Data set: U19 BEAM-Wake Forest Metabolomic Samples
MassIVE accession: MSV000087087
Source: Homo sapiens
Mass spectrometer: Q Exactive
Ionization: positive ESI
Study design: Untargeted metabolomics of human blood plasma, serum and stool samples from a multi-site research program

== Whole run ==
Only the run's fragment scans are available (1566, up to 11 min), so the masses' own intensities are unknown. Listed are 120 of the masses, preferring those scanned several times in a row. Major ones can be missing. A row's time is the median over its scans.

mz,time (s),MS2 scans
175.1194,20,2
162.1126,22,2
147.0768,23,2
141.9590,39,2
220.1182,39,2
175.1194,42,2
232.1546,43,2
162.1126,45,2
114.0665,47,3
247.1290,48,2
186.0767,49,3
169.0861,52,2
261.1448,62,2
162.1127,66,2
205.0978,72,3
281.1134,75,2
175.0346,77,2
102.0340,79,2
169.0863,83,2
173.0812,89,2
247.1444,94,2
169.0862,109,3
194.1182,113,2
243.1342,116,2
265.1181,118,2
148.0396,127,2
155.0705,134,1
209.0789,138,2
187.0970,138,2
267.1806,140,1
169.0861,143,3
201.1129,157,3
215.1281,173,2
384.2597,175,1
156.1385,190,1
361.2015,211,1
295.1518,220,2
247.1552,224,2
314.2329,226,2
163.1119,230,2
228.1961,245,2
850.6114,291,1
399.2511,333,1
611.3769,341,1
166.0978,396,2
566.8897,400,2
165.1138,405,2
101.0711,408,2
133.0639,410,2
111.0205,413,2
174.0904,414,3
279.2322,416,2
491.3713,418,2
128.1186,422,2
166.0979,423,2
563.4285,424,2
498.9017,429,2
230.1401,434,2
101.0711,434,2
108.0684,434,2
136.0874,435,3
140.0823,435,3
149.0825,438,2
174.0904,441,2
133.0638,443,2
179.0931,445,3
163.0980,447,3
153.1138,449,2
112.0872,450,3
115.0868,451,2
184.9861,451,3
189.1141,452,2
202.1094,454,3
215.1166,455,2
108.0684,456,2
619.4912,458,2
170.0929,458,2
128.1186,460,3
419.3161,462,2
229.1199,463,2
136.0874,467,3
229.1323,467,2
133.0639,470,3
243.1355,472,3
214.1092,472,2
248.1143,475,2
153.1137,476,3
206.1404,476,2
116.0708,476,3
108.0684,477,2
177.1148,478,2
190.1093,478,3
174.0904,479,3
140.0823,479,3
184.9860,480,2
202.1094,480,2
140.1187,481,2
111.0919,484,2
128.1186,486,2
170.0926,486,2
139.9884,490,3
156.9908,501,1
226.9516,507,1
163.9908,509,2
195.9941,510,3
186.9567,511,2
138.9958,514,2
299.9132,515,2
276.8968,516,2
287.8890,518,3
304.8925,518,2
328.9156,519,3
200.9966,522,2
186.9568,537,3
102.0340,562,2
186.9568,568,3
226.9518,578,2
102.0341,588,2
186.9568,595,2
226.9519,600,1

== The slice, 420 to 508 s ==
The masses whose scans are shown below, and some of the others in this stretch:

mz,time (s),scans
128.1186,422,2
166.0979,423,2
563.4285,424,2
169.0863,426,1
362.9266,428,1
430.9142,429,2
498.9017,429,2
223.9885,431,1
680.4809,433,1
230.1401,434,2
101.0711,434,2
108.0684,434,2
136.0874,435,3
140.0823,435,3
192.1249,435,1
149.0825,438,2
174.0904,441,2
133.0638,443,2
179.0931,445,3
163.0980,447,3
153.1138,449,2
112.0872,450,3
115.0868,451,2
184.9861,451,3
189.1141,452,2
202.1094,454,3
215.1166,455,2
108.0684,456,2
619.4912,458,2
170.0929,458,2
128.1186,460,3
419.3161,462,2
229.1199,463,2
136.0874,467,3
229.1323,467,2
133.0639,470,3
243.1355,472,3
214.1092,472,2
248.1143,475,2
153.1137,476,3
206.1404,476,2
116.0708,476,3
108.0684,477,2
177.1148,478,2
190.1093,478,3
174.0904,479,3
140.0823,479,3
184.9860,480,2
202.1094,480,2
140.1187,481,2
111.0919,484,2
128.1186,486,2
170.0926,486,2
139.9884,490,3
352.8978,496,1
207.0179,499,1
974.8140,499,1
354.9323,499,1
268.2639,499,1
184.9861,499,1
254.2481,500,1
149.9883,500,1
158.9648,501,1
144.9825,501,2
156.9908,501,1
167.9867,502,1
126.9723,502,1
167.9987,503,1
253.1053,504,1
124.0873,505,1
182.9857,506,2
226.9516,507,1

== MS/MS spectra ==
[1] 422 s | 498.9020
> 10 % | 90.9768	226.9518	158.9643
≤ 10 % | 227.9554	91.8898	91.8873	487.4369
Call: Reads as salt cluster ion.

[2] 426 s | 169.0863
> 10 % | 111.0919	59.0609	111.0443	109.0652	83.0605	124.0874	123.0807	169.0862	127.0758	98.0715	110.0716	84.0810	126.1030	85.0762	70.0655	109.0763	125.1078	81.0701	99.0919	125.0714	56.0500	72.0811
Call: Neutral losses: C2H2O to 127.0758, CH2O2 to 123.0807, C2H4O2 to 109.0652. Low-mass fragments fit 127.0758 C7H11O2+, 125.0714 C6H9N2O+, 124.0874 C6H10N3+, 123.0807 C8H11O+, 111.0919 C6H11N2+, 111.0443 C6H7O2+, 110.0716 C5H8N3+, 109.0763 C6H9N2+, 109.0652 C7H9O+, 99.0919 C5H11N2+, 98.0715 C4H8N3+, 81.0701 C6H9+, 59.0609 C2H7N2+. No confident formula. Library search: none.

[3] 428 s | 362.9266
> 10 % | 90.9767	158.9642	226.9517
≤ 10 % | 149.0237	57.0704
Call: Reads as salt cluster ion.

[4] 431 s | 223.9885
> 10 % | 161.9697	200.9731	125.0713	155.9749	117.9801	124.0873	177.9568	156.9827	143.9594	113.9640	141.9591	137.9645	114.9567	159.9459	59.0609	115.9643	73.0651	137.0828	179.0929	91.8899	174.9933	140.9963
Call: Reads as inorganic or metal-containing ion.

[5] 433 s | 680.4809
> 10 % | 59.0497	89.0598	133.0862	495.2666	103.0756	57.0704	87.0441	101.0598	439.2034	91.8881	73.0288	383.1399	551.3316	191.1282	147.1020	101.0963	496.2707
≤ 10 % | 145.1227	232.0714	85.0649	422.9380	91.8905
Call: Tentative composition C42H67NO4P+. This scan alone may not settle the call.

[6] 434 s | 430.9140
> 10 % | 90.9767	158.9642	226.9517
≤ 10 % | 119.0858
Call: Reads as salt cluster ion.

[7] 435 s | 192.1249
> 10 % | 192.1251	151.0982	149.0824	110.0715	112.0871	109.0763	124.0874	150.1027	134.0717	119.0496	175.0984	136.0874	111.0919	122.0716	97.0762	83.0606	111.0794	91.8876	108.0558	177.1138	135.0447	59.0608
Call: Tentative composition C9H14N5+.
Assigned peaks:
m/z 59.0608 C2H7N2+ loss of C7H7N3
m/z 83.0606 C4H7N2+ loss of C5H7N3
m/z 97.0762 C5H9N2+ loss of C4H5N3
m/z 108.0558 C5H6N3+ loss of C4H8N2
m/z 109.0763 C6H9N2+ loss of C3H5N3
m/z 110.0715 C5H8N3+ loss of C4H6N2
m/z 111.0919 C6H11N2+ loss of C3H3N3
m/z 112.0871 C5H10N3+ loss of C4H4N2
m/z 122.0716 C6H8N3+ loss of C3H6N2
m/z 124.0874 C6H10N3+ loss of C3H4N2
m/z 134.0717 C7H8N3+ loss of C2H6N2
m/z 136.0874 C7H10N3+ loss of C2H4N2
m/z 149.0824 C7H9N4+ loss of C2H5N
m/z 150.1027 C8H12N3+ loss of CH2N2
m/z 151.0982 C7H11N4+ loss of C2H3N
m/z 175.0984 C9H11N4+ loss of NH3
m/z 192.1251 precursor

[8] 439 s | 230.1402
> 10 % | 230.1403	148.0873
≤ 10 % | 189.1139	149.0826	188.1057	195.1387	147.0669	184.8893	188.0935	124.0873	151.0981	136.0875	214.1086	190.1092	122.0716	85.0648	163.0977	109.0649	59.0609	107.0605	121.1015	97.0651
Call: Tentative composition C12H16N5+. This scan alone may not settle the call.
Assigned peaks:
m/z 59.0609 C2H7N2+ loss of C10H9N3
m/z 107.0605 C6H7N2+ loss of C6H9N3
m/z 121.1015 C9H13+ loss of C3H3N5
m/z 122.0716 C6H8N3+ loss of C6H8N2
m/z 124.0873 C6H10N3+ loss of C6H6N2
m/z 136.0875 C7H10N3+ loss of C5H6N2
m/z 147.0669 C7H7N4+ loss of C5H9N
m/z 148.0873 C8H10N3+ loss of C4H6N2
m/z 149.0826 C7H9N4+ loss of C5H7N
m/z 151.0981 C7H11N4+ loss of C5H5N
m/z 163.0977 C8H11N4+ loss of C4H5N
m/z 188.0935 C9H10N5+ loss of C3H6
m/z 188.1057 C10H12N4+•
m/z 189.1139 C10H13N4+ loss of C2H3N
m/z 190.1092 C9H12N5+ loss of C3H4
m/z 214.1086 C11H12N5+ loss of CH4
m/z 230.1403 precursor

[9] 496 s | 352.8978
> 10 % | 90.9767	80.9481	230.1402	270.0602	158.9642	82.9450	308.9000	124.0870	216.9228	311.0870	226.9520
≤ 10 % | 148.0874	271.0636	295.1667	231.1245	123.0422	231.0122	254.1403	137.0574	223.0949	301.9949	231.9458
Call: Likely salt cluster ion: C4H4O8ClNa6+.

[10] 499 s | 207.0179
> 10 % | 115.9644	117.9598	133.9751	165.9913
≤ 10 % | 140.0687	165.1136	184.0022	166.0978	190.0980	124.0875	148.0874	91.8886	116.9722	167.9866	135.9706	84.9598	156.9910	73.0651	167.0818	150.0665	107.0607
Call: Reads as inorganic or metal-containing ion.

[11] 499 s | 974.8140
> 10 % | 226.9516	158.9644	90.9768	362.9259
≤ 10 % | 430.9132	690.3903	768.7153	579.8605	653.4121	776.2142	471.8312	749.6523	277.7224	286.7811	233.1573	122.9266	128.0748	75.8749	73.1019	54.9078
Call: Reads as salt cluster ion.

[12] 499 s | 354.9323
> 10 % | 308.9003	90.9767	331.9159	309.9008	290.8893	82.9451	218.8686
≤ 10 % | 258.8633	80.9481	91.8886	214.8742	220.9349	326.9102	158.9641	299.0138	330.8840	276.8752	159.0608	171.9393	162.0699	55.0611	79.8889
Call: Reads as inorganic or metal-containing ion.

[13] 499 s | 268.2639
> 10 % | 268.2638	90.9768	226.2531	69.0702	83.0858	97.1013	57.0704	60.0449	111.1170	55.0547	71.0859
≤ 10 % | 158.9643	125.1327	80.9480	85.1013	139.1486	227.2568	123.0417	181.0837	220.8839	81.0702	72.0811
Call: Tentative composition C17H34NO+.
Possible structures for C17H33NO [M+H]+ (probability):
N-[(E)-pentadec-2-enyl]acetamide, CCCCCCCCCCCCC=CCNC(C)=O: 0.37
something else: 0.63
Assigned peaks:
m/z 55.0547 C4H7+
m/z 57.0704 C4H9+
m/z 60.0449 C2H6NO+
m/z 69.0702 C5H9+ loss of C12H25NO
m/z 71.0859 C5H11+ loss of C12H23NO
m/z 72.0811 C4H10N+ loss of C13H24O
m/z 81.0702 C6H9+ loss of C11H25NO
m/z 83.0858 C6H11+ loss of C11H23NO
m/z 85.1013 C6H13+ loss of C11H21NO
m/z 97.1013 C7H13+ loss of C10H21NO
m/z 111.1170 C8H15+ loss of C9H19NO
m/z 125.1327 C9H17+ loss of C8H17NO
m/z 139.1486 C10H19+ loss of C7H15NO
m/z 226.2531 C15H32N+ loss of C2H2O
m/z 268.2638 precursor

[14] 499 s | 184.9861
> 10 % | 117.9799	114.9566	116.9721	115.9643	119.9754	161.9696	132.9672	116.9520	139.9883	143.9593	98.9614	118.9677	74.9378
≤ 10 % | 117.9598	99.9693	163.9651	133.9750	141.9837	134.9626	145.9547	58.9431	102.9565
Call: Reads as inorganic or metal-containing ion.

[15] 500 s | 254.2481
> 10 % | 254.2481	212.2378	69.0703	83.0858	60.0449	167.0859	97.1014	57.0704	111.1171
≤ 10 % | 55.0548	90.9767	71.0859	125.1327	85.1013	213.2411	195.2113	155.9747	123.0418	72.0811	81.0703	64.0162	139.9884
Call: Likely formula C16H31NO ([M+H]+, ion C16H32NO+).
Assigned peaks:
m/z 55.0548 C4H7+ loss of C12H25NO
m/z 57.0704 C4H9+ loss of C12H23NO
m/z 60.0449 C2H6NO+ loss of C14H26
m/z 69.0703 C5H9+ loss of C11H23NO
m/z 71.0859 C5H11+ loss of C11H21NO
m/z 72.0811 C4H10N+ loss of C12H22O
m/z 81.0703 C6H9+ loss of C10H23NO
m/z 83.0858 C6H11+ loss of C10H21NO
m/z 85.1013 C6H13+ loss of C10H19NO
m/z 97.1014 C7H13+ loss of C9H19NO
m/z 111.1171 C8H15+ loss of C8H17NO
m/z 125.1327 C9H17+ loss of C7H15NO
m/z 195.2113 C14H27+ loss of C2H5NO
m/z 212.2378 C14H30N+ loss of C2H2O
m/z 254.2481 precursor

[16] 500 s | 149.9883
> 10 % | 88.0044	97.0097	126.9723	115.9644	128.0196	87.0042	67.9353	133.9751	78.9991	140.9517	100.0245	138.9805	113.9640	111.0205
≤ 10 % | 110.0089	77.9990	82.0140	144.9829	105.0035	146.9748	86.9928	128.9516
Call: Reads as inorganic or metal-containing ion. This scan alone may not settle the call.

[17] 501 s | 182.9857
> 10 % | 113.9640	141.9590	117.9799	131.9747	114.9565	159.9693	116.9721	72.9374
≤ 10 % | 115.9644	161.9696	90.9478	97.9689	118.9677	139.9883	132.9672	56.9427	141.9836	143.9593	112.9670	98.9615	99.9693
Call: Reads as inorganic or metal-containing ion.

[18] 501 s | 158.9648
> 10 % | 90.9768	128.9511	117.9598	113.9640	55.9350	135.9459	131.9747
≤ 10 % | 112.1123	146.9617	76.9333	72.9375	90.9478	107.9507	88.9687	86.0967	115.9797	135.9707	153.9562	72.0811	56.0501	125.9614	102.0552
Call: Reads as salt cluster ion.

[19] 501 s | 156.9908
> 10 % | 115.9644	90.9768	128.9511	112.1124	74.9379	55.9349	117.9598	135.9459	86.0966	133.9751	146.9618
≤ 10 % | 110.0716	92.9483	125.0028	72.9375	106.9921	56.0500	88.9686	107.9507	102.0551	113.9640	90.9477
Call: Reads as inorganic or metal-containing ion.

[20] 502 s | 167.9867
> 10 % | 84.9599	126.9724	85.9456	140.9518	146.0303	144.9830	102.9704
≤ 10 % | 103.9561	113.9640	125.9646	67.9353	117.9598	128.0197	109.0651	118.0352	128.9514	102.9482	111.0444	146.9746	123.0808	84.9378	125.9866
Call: Reads as inorganic or metal-containing ion.

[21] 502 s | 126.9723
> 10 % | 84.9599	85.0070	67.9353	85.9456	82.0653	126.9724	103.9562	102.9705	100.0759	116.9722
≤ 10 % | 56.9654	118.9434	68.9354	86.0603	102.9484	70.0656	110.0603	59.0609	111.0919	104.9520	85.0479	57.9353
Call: Reads as inorganic or metal-containing ion. This scan alone may not settle the call.

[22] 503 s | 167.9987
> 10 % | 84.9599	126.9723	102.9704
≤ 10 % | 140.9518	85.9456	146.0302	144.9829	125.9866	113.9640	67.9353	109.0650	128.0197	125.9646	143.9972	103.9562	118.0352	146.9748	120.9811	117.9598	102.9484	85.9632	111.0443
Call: Reads as inorganic or metal-containing ion.

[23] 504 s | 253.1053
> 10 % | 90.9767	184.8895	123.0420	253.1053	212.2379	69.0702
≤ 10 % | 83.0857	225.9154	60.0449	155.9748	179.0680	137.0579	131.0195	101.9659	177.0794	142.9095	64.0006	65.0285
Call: Low-mass fragments fit 83.0857 C6H11+, 69.0702 C5H9+, 60.0449 C2H6NO+. No confident formula. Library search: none.

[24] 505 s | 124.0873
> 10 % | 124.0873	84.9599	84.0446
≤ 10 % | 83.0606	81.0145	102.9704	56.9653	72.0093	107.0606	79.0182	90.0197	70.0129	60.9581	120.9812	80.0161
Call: Composition C6H10N3+; not identified further. This scan alone may not settle the call.

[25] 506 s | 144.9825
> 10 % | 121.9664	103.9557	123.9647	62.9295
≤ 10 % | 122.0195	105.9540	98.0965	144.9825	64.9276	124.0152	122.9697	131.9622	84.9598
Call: Reads as inorganic or metal-containing ion.

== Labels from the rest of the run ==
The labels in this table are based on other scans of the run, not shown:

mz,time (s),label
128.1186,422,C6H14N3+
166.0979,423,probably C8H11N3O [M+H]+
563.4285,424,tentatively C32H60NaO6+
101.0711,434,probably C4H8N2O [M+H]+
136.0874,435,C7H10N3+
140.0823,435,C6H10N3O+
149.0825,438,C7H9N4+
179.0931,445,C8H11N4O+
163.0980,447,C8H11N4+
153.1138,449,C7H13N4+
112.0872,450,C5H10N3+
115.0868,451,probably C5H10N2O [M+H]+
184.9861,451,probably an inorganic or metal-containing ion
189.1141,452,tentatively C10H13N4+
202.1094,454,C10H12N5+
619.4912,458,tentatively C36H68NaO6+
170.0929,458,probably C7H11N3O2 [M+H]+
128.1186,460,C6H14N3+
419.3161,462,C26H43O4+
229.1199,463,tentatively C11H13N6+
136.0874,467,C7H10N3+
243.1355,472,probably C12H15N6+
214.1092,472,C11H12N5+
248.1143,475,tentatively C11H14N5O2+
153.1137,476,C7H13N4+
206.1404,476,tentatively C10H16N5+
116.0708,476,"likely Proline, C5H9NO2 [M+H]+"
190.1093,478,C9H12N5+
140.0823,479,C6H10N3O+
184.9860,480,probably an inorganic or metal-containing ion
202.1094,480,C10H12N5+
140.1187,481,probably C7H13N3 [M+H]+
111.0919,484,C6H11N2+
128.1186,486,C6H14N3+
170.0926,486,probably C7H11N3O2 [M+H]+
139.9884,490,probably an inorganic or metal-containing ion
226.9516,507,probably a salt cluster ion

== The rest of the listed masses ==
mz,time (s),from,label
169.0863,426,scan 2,no label
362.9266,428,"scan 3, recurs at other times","probably a salt cluster ion (perhaps background, or a peak's tail)"
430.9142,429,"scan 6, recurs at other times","probably a salt cluster ion (perhaps background, or a peak's tail)"
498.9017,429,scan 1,probably a salt cluster ion
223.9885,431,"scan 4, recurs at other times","probably an inorganic or metal-containing ion (perhaps background, or a peak's tail)"
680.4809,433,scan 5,tentatively C42H67NO4P+
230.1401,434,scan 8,tentatively C12H16N5+
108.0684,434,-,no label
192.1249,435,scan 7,tentatively C9H14N5+
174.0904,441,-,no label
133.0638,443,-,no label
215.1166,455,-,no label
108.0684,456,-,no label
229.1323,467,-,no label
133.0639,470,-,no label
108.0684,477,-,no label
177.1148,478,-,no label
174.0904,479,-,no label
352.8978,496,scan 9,probably a salt cluster ion
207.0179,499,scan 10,probably an inorganic or metal-containing ion
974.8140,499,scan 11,probably a salt cluster ion
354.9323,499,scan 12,probably an inorganic or metal-containing ion
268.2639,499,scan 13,tentatively C17H34NO+
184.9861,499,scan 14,probably an inorganic or metal-containing ion
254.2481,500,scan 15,probably C16H31NO [M+H]+
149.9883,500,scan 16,probably an inorganic or metal-containing ion
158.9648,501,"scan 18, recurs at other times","probably a salt cluster ion (perhaps background, or a peak's tail)"
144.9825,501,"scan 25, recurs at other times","probably an inorganic or metal-containing ion (perhaps background, or a peak's tail)"
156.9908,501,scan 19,probably an inorganic or metal-containing ion
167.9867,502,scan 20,probably an inorganic or metal-containing ion
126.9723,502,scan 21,probably an inorganic or metal-containing ion
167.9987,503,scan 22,probably an inorganic or metal-containing ion
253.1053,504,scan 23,no label
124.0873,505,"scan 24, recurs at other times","probably C6H10N3+ (perhaps background, or a peak's tail)"
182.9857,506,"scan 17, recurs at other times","probably an inorganic or metal-containing ion (perhaps background, or a peak's tail)"